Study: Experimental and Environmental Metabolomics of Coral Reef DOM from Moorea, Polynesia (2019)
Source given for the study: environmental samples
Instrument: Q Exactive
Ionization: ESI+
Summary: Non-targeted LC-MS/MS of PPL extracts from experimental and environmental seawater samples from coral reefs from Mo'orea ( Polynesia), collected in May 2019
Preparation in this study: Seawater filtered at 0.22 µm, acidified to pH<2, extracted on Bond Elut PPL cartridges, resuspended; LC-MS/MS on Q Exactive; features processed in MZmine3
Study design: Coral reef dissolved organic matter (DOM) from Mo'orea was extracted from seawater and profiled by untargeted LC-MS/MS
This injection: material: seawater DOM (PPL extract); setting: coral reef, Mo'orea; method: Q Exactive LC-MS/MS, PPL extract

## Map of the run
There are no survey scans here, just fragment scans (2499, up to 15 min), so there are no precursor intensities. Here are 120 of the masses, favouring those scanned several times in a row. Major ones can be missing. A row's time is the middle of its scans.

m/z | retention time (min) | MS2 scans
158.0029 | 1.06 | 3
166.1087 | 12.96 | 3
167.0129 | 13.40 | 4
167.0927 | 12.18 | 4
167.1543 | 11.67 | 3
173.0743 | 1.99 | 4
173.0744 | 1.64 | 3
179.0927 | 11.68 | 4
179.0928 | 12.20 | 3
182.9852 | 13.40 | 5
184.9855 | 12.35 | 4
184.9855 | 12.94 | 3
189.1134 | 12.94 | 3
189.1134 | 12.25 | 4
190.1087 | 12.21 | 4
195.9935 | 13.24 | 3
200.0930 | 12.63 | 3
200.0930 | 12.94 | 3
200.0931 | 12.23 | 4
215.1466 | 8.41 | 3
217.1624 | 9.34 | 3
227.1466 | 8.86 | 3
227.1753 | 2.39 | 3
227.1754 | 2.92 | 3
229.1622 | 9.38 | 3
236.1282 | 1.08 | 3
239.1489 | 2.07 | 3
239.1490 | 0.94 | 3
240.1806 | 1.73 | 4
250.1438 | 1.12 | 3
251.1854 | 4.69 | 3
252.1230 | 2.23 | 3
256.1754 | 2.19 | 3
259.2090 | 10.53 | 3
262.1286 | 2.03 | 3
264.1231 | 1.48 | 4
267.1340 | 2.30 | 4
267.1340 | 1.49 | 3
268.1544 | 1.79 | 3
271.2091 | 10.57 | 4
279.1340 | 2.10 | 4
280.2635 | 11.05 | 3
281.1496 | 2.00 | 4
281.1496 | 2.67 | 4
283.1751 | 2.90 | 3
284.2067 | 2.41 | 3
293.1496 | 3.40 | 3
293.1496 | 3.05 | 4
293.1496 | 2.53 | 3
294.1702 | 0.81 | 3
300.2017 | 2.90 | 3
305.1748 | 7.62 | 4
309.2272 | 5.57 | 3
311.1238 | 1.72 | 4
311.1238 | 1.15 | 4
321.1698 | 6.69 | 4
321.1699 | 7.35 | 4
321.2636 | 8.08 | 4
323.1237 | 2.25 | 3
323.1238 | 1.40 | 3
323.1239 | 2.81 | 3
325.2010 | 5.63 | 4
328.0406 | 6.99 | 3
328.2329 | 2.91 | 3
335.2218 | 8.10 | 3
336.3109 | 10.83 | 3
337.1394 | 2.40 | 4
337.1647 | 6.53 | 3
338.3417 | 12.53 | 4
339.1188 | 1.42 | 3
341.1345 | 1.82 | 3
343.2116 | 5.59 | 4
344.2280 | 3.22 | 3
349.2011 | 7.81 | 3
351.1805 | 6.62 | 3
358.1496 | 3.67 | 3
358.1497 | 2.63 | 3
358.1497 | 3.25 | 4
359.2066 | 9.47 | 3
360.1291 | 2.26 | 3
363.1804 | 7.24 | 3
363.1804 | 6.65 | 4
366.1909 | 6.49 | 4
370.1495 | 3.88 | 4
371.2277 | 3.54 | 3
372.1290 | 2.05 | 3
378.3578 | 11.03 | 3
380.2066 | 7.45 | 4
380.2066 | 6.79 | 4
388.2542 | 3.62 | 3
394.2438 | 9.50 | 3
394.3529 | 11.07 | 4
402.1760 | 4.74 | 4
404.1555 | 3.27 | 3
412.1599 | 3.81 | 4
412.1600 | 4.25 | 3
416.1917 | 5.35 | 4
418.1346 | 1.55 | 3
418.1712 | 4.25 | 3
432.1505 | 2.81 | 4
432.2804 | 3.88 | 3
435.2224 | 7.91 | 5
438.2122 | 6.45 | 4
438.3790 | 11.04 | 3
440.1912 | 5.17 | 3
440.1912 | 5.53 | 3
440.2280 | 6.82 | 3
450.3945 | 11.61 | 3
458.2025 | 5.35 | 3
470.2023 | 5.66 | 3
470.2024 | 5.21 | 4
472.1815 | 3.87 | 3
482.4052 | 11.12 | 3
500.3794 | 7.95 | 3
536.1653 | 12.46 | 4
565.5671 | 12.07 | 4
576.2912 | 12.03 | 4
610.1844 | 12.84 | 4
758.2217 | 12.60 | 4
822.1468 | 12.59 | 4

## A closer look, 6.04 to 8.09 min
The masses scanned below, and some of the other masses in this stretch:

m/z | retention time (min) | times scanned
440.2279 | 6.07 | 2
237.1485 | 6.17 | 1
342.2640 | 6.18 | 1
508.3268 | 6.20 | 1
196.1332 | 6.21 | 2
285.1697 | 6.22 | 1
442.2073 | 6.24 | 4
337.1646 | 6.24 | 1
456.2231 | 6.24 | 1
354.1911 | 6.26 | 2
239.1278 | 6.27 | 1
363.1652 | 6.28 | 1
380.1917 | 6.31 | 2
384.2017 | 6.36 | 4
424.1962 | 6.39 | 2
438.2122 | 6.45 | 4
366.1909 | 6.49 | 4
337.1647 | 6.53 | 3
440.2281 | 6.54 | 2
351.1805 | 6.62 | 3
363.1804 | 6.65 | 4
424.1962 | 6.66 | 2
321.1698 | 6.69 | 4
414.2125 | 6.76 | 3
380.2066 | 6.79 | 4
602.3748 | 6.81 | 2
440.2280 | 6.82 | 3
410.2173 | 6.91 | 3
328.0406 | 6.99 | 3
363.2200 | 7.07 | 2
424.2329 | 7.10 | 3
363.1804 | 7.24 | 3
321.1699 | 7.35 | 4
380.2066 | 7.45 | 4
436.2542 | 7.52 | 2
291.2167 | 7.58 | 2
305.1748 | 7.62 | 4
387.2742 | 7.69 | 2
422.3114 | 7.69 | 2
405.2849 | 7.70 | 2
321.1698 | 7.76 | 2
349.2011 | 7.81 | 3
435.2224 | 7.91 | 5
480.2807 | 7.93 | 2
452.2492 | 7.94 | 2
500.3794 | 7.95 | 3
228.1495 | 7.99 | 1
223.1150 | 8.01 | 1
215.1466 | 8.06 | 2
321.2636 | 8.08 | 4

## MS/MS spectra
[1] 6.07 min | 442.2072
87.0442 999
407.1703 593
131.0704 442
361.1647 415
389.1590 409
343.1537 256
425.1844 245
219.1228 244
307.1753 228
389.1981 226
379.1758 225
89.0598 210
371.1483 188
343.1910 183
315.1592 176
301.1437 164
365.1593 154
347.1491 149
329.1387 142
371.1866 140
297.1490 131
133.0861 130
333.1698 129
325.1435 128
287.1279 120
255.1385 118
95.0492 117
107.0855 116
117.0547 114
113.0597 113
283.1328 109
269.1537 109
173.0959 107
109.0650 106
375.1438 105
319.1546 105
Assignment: The ion is C21H32NO9+. Estimated probability 0.99.
Peaks: 87.0442 C4H7O2+ | 89.0598 C4H9O2+ | 95.0492 C6H7O+ | 107.0855 C8H11+ | 109.0650 C7H9O+ | 113.0597 C6H9O2+ | 117.0547 C5H9O3+ | 131.0704 C6H11O3+ | 133.0861 C6H13O3+ | 173.0959 C12H13O+ | 219.1228 C10H19O5+ | 269.1537 C18H21O2+ | 283.1328 C18H19O3+ | 297.1490 C19H21O3+ | 301.1437 C18H21O4+ | 307.1753 C14H27O7+ | 315.1592 C19H23O4+ | 319.1546 C18H23O5+ | 325.1435 C20H21O4+ | 329.1387 C19H21O5+ | 333.1698 C19H25O5+ | 343.1537 C20H23O5+ | 347.1491 C19H23O6+ | 361.1647 C20H25O6+ | 365.1593 C19H25O7+ | 371.1483 C21H23O6+ | 375.1438 C20H23O7+ | 379.1758 C20H27O7+ | 389.1590 C21H25O7+ | 407.1703 C21H27O8+

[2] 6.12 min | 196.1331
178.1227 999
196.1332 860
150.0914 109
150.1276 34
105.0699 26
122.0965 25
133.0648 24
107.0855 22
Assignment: The ion is C11H18NO2+. Estimated probability 1.00.
Peaks: 150.0914 C9H12NO+ | 178.1227 C11H16NO+ | 196.1332 C11H18NO2+ (precursor)

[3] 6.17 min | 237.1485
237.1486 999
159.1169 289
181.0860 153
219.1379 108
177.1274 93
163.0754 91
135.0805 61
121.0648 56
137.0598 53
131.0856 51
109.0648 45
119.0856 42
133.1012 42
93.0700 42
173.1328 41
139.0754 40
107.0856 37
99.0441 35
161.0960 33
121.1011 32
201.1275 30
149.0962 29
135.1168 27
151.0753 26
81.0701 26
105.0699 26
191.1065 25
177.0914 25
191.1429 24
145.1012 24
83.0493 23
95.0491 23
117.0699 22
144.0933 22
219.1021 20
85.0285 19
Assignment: C14H21O3+; most likely C14H20O3 as [M+H]+. No structure assigned. Estimated probability 0.90.
Peaks: 81.0701 C6H9+ | 83.0493 C5H7O+ | 85.0285 C4H5O2+ | 93.0700 C7H9+ | 95.0491 C6H7O+ | 99.0441 C5H7O2+ | 105.0699 C8H9+ | 107.0856 C8H11+ | 109.0648 C7H9O+ | 117.0699 C9H9+ | 119.0856 C9H11+ | 121.0648 C8H9O+ | 121.1011 C9H13+ | 131.0856 C10H11+ | 133.1012 C10H13+ | 135.0805 C9H11O+ | 135.1168 C10H15+ | 137.0598 C8H9O2+ | 139.0754 C8H11O2+ | 145.1012 C11H13+ | 149.0962 C10H13O+ | 151.0753 C9H11O2+ | 159.1169 C12H15+ | 161.0960 C11H13O+ | 163.0754 C10H11O2+ | 173.1328 C13H17+ | 177.0914 C11H13O2+ | 177.1274 C12H17O+ | 181.0860 C10H13O3+ | 191.1065 C12H15O2+ | 191.1429 C13H19O+ | 201.1275 C14H17O+ | 219.1379 C14H19O2+ | 237.1486 C14H21O3+ (precursor)

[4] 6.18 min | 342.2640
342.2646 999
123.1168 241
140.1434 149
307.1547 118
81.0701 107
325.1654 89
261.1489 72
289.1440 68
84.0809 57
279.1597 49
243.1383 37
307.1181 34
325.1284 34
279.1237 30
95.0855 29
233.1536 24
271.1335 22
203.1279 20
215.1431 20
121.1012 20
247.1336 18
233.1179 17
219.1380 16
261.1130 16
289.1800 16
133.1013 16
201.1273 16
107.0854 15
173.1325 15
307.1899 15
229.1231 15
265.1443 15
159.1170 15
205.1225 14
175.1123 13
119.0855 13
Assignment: The ion is C19H36NO4+. Estimated probability 1.00. Likely class: Fatty Acyls.
Peaks: 81.0701 C6H9+ | 84.0809 C5H10N+ | 95.0855 C7H11+ | 107.0854 C8H11+ | 119.0855 C9H11+ | 121.1012 C9H13+ | 123.1168 C9H15+ | 133.1013 C10H13+ | 140.1434 C9H18N+ | 159.1170 C12H15+ | 173.1325 C13H17+ | 175.1123 C12H15O+ | 203.1279 C10H19O4+ | 342.2646 C19H36NO4+ (precursor)

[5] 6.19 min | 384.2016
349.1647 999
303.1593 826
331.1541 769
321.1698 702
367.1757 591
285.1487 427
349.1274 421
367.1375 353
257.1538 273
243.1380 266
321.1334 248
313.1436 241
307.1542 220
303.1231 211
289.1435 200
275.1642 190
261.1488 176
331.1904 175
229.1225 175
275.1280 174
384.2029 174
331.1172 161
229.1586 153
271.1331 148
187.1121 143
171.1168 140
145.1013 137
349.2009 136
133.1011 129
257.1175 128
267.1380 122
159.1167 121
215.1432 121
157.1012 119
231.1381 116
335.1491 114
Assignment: C19H30NO7+; most likely C19H26O7 as [M+NH4]+. No structure assigned. Estimated probability 0.98.
Peaks: 133.1011 C10H13+ | 145.1013 C11H13+ | 157.1012 C12H13+ | 159.1167 C12H15+ | 171.1168 C13H15+ | 187.1121 C13H15O+ | 215.1432 C15H19O+ | 229.1586 C16H21O+ | 231.1381 C15H19O2+ | 243.1380 C16H19O2+ | 257.1175 C16H17O3+ | 257.1538 C17H21O2+ | 261.1488 C16H21O3+ | 267.1380 C18H19O2+ | 271.1331 C17H19O3+ | 275.1280 C16H19O4+ | 275.1642 C17H23O3+ | 285.1487 C18H21O3+ | 289.1435 C17H21O4+ | 303.1231 C17H19O5+ | 303.1593 C18H23O4+ | 307.1542 C17H23O5+ | 313.1436 C19H21O4+ | 321.1334 C17H21O6+ | 321.1698 C18H25O5+ | 331.1541 C19H23O5+ | 335.1491 C18H23O6+ | 349.1647 C19H25O6+ | 367.1757 C19H27O7+ | 384.2029 C19H30NO7+ (precursor)

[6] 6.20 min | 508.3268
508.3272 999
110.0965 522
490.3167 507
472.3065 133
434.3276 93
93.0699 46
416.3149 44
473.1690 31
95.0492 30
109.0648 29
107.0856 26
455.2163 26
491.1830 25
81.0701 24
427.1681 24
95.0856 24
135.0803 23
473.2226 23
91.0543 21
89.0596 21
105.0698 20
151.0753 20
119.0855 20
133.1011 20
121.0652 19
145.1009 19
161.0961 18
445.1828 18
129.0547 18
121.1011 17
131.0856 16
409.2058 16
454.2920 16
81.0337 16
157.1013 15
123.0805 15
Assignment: The ion is C28H46NO7+. Estimated probability 1.00.
Peaks: 81.0701 C6H9+ | 91.0543 C7H7+ | 93.0699 C7H9+ | 95.0492 C6H7O+ | 95.0856 C7H11+ | 107.0856 C8H11+ | 109.0648 C7H9O+ | 110.0965 C7H12N+ | 135.0803 C9H11O+ | 416.3149 C26H42NO3+ | 434.3276 C26H44NO4+ | 472.3065 C28H42NO5+ | 490.3167 C28H44NO6+ | 508.3272 C28H46NO7+ (precursor)

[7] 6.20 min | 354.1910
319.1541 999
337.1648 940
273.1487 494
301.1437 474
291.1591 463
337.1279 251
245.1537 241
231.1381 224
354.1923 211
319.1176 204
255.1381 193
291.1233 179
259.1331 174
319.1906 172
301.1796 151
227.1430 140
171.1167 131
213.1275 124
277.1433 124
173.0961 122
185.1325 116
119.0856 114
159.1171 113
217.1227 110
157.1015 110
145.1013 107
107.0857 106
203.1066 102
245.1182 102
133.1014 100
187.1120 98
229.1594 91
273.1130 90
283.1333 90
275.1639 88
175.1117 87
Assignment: C18H28NO6+; most likely C18H24O6 as [M+NH4]+. No structure assigned. Estimated probability 0.99.
Peaks: 107.0857 C8H11+ | 119.0856 C9H11+ | 133.1014 C10H13+ | 145.1013 C11H13+ | 157.1015 C12H13+ | 159.1171 C12H15+ | 171.1167 C13H15+ | 173.0961 C12H13O+ | 175.1117 C12H15O+ | 185.1325 C14H17+ | 187.1120 C13H15O+ | 203.1066 C13H15O2+ | 213.1275 C15H17O+ | 217.1227 C14H17O2+ | 227.1430 C16H19O+ | 229.1594 C16H21O+ | 231.1381 C15H19O2+ | 245.1182 C15H17O3+ | 245.1537 C16H21O2+ | 255.1381 C17H19O2+ | 259.1331 C16H19O3+ | 273.1130 C16H17O4+ | 273.1487 C17H21O3+ | 275.1639 C17H23O3+ | 277.1433 C16H21O4+ | 283.1333 C18H19O3+ | 291.1233 C16H19O5+ | 291.1591 C17H23O4+ | 301.1437 C18H21O4+ | 319.1541 C18H23O5+ | 337.1648 C18H25O6+ | 354.1923 C18H28NO6+ (precursor)

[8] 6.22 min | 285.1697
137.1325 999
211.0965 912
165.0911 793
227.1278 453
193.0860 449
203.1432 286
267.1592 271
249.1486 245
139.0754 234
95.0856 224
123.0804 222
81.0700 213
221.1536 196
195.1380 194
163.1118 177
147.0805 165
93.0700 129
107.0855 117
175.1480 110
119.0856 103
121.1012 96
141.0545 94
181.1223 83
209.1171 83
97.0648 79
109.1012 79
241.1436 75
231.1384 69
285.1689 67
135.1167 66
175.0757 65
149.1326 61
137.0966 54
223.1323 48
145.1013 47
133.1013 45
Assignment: C15H25O5+; most likely C15H24O5 as [M+H]+. No structure assigned. Estimated probability 0.93.
Peaks: 81.0700 C6H9+ | 93.0700 C7H9+ | 95.0856 C7H11+ | 97.0648 C6H9O+ | 107.0855 C8H11+ | 109.1012 C8H13+ | 119.0856 C9H11+ | 121.1012 C9H13+ | 123.0804 C8H11O+ | 133.1013 C10H13+ | 135.1167 C10H15+ | 137.0966 C9H13O+ | 137.1325 C10H17+ | 139.0754 C8H11O2+ | 141.0545 C7H9O3+ | 145.1013 C11H13+ | 147.0805 C10H11O+ | 149.1326 C11H17+ | 163.1118 C11H15O+ | 165.0911 C10H13O2+ | 175.1480 C13H19+ | 181.1223 C11H17O2+ | 195.1380 C12H19O2+ | 203.1432 C14H19O+ | 209.1171 C12H17O3+ | 211.0965 C11H15O4+ | 221.1536 C14H21O2+ | 223.1323 C13H19O3+ | 227.1278 C12H19O4+ | 231.1384 C15H19O2+ | 241.1436 C13H21O4+ | 249.1486 C15H21O3+ | 267.1592 C15H23O4+ | 285.1689 C15H25O5+ (precursor)

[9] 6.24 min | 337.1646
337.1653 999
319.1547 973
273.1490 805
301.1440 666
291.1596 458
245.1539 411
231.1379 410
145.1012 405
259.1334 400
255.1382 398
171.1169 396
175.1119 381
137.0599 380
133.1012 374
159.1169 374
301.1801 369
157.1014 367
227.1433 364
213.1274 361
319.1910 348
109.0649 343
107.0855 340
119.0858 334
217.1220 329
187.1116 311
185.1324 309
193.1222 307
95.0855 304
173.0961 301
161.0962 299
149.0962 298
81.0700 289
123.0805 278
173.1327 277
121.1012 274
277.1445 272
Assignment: The ion is C18H25O6+. Estimated probability 1.00.
Peaks: 81.0700 C6H9+ | 95.0855 C7H11+ | 107.0855 C8H11+ | 109.0649 C7H9O+ | 119.0858 C9H11+ | 121.1012 C9H13+ | 123.0805 C8H11O+ | 133.1012 C10H13+ | 137.0599 C8H9O2+ | 145.1012 C11H13+ | 149.0962 C10H13O+ | 157.1014 C12H13+ | 159.1169 C12H15+ | 161.0962 C11H13O+ | 171.1169 C13H15+ | 173.0961 C12H13O+ | 173.1327 C13H17+ | 175.1119 C12H15O+ | 185.1324 C14H17+ | 187.1116 C13H15O+ | 193.1222 C12H17O2+ | 213.1274 C15H17O+ | 217.1220 C14H17O2+ | 227.1433 C16H19O+ | 231.1379 C15H19O2+ | 245.1539 C16H21O2+ | 255.1382 C17H19O2+ | 259.1334 C16H19O3+ | 273.1490 C17H21O3+ | 277.1445 C16H21O4+ | 291.1596 C17H23O4+ | 301.1440 C18H21O4+ | 319.1547 C18H23O5+ | 337.1653 C18H25O6+ (precursor)

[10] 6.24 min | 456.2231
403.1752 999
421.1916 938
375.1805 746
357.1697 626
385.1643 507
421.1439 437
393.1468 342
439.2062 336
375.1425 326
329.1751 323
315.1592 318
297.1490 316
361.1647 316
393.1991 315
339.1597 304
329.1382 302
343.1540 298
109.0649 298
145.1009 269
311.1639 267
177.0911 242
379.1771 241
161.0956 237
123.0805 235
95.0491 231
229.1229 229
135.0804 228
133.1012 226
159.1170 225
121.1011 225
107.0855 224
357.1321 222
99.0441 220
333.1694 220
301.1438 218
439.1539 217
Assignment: The ion is C22H34NO9+. Estimated probability 1.00.
Peaks: 95.0491 C6H7O+ | 99.0441 C5H7O2+ | 107.0855 C8H11+ | 109.0649 C7H9O+ | 121.1011 C9H13+ | 123.0805 C8H11O+ | 133.1012 C10H13+ | 135.0804 C9H11O+ | 145.1009 C11H13+ | 159.1170 C12H15+ | 161.0956 C11H13O+ | 177.0911 C11H13O2+ | 229.1229 C15H17O2+ | 297.1490 C19H21O3+ | 311.1639 C20H23O3+ | 315.1592 C19H23O4+ | 329.1382 C19H21O5+ | 329.1751 C20H25O4+ | 333.1694 C19H25O5+ | 339.1597 C21H23O4+ | 343.1540 C20H23O5+ | 357.1697 C21H25O5+ | 361.1647 C20H25O6+ | 375.1805 C21H27O6+ | 385.1643 C22H25O6+ | 403.1752 C22H27O7+

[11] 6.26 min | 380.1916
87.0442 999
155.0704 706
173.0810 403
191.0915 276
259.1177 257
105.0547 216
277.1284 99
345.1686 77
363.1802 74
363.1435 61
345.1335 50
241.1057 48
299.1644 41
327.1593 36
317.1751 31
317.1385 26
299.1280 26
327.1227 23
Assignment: [M+NH4]+ of C16H26O9, probably CC(O)CC(=O)OC(C)CC(=O)OC(C)CC(=O)OC(C)CC(=O)O. Estimated probability 0.71. Likely class: Carboxylic acids and derivatives.
Peaks: 87.0442 C4H7O2+ | 105.0547 C4H9O3+ | 155.0704 C8H11O3+ | 173.0810 C8H13O4+ | 191.0915 C8H15O5+ | 259.1177 C12H19O6+ | 277.1284 C12H21O7+
Ranked candidates for C16H26O9 [M+NH4]+: CC(O)CC(=O)OC(C)CC(=O)OC(C)CC(=O)OC(C)CC(=O)O: 71% | none of these: 29%

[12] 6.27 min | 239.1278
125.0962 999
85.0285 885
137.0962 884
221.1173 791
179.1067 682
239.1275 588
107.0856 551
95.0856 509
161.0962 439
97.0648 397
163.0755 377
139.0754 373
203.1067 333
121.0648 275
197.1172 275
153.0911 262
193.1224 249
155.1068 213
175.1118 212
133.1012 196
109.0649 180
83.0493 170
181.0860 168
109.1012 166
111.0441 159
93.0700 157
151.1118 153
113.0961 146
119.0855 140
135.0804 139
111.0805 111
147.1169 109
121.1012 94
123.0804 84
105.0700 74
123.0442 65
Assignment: C13H19O4+; most likely C13H18O4 as [M+H]+. No structure assigned. Estimated probability 0.96.
Peaks: 83.0493 C5H7O+ | 85.0285 C4H5O2+ | 93.0700 C7H9+ | 95.0856 C7H11+ | 97.0648 C6H9O+ | 105.0700 C8H9+ | 107.0856 C8H11+ | 109.0649 C7H9O+ | 109.1012 C8H13+ | 111.0441 C6H7O2+ | 111.0805 C7H11O+ | 113.0961 C7H13O+ | 119.0855 C9H11+ | 121.0648 C8H9O+ | 121.1012 C9H13+ | 123.0442 C7H7O2+ | 123.0804 C8H11O+ | 125.0962 C8H13O+ | 133.1012 C10H13+ | 135.0804 C9H11O+ | 137.0962 C9H13O+ | 139.0754 C8H11O2+ | 147.1169 C11H15+ | 151.1118 C10H15O+ | 153.0911 C9H13O2+ | 155.1068 C9H15O2+ | 161.0962 C11H13O+ | 163.0755 C10H11O2+ | 175.1118 C12H15O+ | 179.1067 C11H15O2+ | 181.0860 C10H13O3+ | 193.1224 C12H17O2+ | 197.1172 C11H17O3+ | 203.1067 C13H15O2+ | 221.1173 C13H17O3+ | 239.1275 C13H19O4+ (precursor)

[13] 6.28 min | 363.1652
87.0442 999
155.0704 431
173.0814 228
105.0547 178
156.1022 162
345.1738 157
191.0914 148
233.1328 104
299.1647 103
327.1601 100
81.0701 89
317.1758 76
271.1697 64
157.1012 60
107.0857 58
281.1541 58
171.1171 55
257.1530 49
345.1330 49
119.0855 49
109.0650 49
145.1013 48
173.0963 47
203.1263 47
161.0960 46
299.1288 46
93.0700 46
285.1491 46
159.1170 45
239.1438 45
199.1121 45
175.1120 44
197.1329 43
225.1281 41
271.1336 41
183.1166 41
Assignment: Appears at about the same time as scan 11, and together they fit one molecule, C16H26O9, as [M+NH4]+ there and [M+H]+ here. That would make the ion C16H27O9+.
Peaks: 81.0701 C6H9+ | 87.0442 C4H7O2+ | 93.0700 C7H9+ | 105.0547 C4H9O3+ | 107.0857 C8H11+ | 109.0650 C7H9O+ | 119.0855 C9H11+ | 145.1013 C11H13+ | 155.0704 C8H11O3+ | 157.1012 C12H13+ | 159.1170 C12H15+ | 161.0960 C11H13O+ | 171.1171 C13H15+ | 173.0814 C8H13O4+ | 173.0963 C12H13O+ | 175.1120 C12H15O+ | 183.1166 C14H15+ | 191.0914 C8H15O5+ | 197.1329 C15H17+ | 199.1121 C14H15O+
Ranked candidates for C16H26O9 [M+H]+: CC(O)CC(=O)OC(C)CC(=O)OC(C)CC(=O)OC(C)CC(=O)O: 50% | none of these: 50%

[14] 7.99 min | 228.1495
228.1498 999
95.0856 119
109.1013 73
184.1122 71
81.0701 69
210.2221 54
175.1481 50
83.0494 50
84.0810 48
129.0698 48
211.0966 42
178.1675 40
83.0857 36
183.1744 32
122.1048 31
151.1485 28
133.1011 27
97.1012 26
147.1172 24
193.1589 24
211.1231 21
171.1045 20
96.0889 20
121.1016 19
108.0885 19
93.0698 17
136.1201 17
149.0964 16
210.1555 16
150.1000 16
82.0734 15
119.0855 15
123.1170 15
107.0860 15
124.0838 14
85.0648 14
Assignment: Tentative composition C14H18N3+. Estimated probability 0.77.
Peaks: 81.0701 C6H9+ | 83.0857 C6H11+ | 84.0810 C5H10N+ | 93.0698 C7H9+ | 95.0856 C7H11+ | 97.1012 C7H13+ | 107.0860 C8H11+ | 109.1013 C8H13+ | 119.0855 C9H11+ | 121.1016 C9H13+ | 123.1170 C9H15+ | 129.0698 C10H9+ | 133.1011 C10H13+ | 147.1172 C11H15+ | 171.1045 C12H13N+• | 184.1122 C13H14N+ | 211.1231 C14H15N2+ | 228.1498 C14H18N3+ (precursor)

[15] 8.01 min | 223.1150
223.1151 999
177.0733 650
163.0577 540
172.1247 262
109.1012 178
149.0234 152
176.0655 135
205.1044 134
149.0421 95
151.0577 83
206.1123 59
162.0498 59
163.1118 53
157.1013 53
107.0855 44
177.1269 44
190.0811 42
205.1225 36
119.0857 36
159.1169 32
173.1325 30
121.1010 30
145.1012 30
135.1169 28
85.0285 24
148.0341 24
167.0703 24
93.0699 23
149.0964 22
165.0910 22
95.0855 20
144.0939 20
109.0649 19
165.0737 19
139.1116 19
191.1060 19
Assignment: C13H19OS+; most likely C13H18OS as [M+H]+. No structure assigned. Estimated probability 0.82.
Peaks: 107.0855 C8H11+ | 109.1012 C8H13+ | 119.0857 C9H11+ | 121.1010 C9H13+ | 135.1169 C10H15+ | 145.1012 C11H13+ | 149.0421 C9H9S+ | 151.0577 C9H11S+ | 157.1013 C12H13+ | 159.1169 C12H15+ | 163.0577 C10H11S+ | 163.1118 C11H15O+ | 172.1247 C13H16+• | 173.1325 C13H17+ | 176.0655 C11H12S+• | 177.0733 C11H13S+ | 177.1269 C12H17O+ | 205.1044 C13H17S+ | 223.1151 C13H19OS+ (precursor)

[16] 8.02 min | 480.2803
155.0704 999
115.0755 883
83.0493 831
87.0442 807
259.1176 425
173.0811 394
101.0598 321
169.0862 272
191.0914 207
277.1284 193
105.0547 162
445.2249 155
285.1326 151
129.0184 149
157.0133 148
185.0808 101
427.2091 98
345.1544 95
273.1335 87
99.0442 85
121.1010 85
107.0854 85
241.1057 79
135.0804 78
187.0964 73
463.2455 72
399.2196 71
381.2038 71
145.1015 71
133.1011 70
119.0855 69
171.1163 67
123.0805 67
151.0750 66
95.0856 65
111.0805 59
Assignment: C22H42NO10+; most likely C22H38O10 as [M+NH4]+. No structure assigned. Estimated probability 0.82.
Peaks: 83.0493 C5H7O+ | 87.0442 C4H7O2+ | 95.0856 C7H11+ | 99.0442 C5H7O2+ | 101.0598 C5H9O2+ | 105.0547 C4H9O3+ | 107.0854 C8H11+ | 111.0805 C7H11O+ | 115.0755 C6H11O2+ | 119.0855 C9H11+ | 121.1010 C9H13+ | 123.0805 C8H11O+ | 129.0184 C5H5O4+ | 133.1011 C10H13+ | 135.0804 C9H11O+ | 145.1015 C11H13+ | 151.0750 C9H11O2+ | 155.0704 C8H11O3+ | 157.0133 C6H5O5+ | 169.0862 C9H13O3+ | 171.1163 C13H15+ | 173.0811 C8H13O4+ | 185.0808 C9H13O4+ | 187.0964 C9H15O4+ | 191.0914 C8H15O5+ | 259.1176 C12H19O6+ | 273.1335 C13H21O6+ | 277.1284 C12H21O7+

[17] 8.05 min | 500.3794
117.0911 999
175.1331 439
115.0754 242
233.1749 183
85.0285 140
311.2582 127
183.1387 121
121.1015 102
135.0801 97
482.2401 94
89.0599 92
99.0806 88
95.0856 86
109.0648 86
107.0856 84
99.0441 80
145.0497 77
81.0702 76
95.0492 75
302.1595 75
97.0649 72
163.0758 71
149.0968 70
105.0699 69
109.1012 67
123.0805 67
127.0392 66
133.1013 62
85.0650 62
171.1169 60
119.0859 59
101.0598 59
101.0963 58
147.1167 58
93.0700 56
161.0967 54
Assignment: Likely PPG (8), CC(O)COC(C)COC(C)COC(C)COC(C)COC(C)COC(C)COC(C)CO or a close isomer (C24H50O9, [M+NH4]+). Estimated probability 0.78. Likely class: Organooxygen compounds.
Peaks: 81.0702 C6H9+ | 85.0285 C4H5O2+ | 85.0650 C5H9O+ | 89.0599 C4H9O2+ | 93.0700 C7H9+ | 95.0492 C6H7O+ | 95.0856 C7H11+ | 97.0649 C6H9O+ | 99.0441 C5H7O2+ | 99.0806 C6H11O+ | 101.0598 C5H9O2+ | 101.0963 C6H13O+ | 105.0699 C8H9+ | 107.0856 C8H11+ | 109.0648 C7H9O+ | 109.1012 C8H13+ | 115.0754 C6H11O2+ | 117.0911 C6H13O2+ | 119.0859 C9H11+ | 121.1015 C9H13+ | 123.0805 C8H11O+ | 127.0392 C6H7O3+ | 133.1013 C10H13+ | 135.0801 C9H11O+ | 145.0497 C6H9O4+ | 147.1167 C11H15+ | 149.0968 C10H13O+ | 161.0967 C11H13O+ | 163.0758 C10H11O2+ | 171.1169 C13H15+ | 175.1331 C9H19O3+ | 183.1387 C11H19O2+ | 233.1749 C12H25O4+
Ranked candidates for C24H50O9 [M+NH4]+: PPG (8), CC(O)COC(C)COC(C)COC(C)COC(C)COC(C)COC(C)COC(C)CO: 21% | none of these: 79%

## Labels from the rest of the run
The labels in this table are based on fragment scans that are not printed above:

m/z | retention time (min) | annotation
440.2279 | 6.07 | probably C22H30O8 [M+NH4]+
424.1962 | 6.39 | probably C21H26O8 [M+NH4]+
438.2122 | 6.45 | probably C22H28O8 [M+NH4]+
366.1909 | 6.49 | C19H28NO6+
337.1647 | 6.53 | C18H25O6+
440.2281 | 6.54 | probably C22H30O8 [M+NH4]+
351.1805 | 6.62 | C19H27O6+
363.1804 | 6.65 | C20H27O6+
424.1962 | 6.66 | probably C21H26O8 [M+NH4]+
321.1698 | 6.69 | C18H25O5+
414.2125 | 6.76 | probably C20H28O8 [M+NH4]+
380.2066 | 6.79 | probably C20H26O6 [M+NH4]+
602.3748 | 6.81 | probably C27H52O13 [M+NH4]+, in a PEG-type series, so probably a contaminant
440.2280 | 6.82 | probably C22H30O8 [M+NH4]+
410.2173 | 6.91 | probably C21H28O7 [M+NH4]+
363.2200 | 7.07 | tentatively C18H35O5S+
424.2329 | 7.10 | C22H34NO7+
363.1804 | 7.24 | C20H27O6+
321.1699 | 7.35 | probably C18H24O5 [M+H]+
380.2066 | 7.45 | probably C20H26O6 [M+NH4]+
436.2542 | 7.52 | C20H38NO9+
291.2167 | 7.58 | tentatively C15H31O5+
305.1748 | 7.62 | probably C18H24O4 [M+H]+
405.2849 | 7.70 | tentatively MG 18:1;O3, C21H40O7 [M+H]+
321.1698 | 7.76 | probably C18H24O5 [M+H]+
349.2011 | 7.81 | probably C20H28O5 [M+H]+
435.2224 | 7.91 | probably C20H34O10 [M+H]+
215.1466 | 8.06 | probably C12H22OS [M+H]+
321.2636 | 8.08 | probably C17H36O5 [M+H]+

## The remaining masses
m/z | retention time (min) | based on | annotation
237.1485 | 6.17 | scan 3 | probably C14H20O3 [M+H]+
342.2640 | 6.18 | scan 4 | C19H36NO4+
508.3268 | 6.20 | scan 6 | C28H46NO7+
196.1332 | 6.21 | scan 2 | C11H18NO2+
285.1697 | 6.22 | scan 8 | probably C15H24O5 [M+H]+
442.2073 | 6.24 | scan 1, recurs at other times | C21H32NO9+ (perhaps background, or a peak's tail)
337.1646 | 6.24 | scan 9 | C18H25O6+
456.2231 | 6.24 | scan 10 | C22H34NO9+
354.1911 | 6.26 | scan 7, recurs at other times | probably C18H24O6 [M+NH4]+ (perhaps background, or a peak's tail)
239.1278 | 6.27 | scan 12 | probably C13H18O4 [M+H]+
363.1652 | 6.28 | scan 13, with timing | probably [M+H]+ of the molecule that gives 380.1917 (C16H26O9)
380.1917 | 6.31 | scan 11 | likely CC(O)CC(=O)OC(C)CC(=O)OC(C)CC(=O)OC(C)CC(=O)O, C16H26O9 [M+NH4]+
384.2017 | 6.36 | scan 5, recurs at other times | probably C19H26O7 [M+NH4]+ (perhaps background, or a peak's tail)
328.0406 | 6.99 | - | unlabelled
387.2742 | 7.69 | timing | probably [M+H-H2O]+ of the molecule that gives 405.2849 (tentatively MG 18:1;O3)
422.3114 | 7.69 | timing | probably [M+NH4]+ of the molecule that gives 405.2849 (tentatively MG 18:1;O3)
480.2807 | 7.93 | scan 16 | probably C22H38O10 [M+NH4]+
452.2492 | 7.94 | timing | probably [M+NH4]+ of the molecule that gives 435.2224 (C20H34O10)
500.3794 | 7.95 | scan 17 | likely PPG (8) or an isomer, C24H50O9 [M+NH4]+, usually a lab contaminant
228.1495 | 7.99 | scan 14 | tentatively C14H18N3+
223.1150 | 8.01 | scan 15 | probably C13H18OS [M+H]+

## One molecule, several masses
- At 6.31 min, 2 masses probably come from one molecule, likely CC(O)CC(=O)OC(C)CC(=O)OC(C)CC(=O)OC(C)CC(=O)O (C16H26O9): 380.1917 [M+NH4]+ and 363.1652 [M+H]+.
- At 7.70 min, 3 masses probably come from one molecule, tentatively MG 18:1;O3 (C21H40O7): 405.2849 [M+H]+, 422.3114 [M+NH4]+ and 387.2742 [M+H-H2O]+.
- At 7.91 min, 2 masses probably come from one molecule, C20H34O10: 435.2224 [M+H]+ and 452.2492 [M+NH4]+.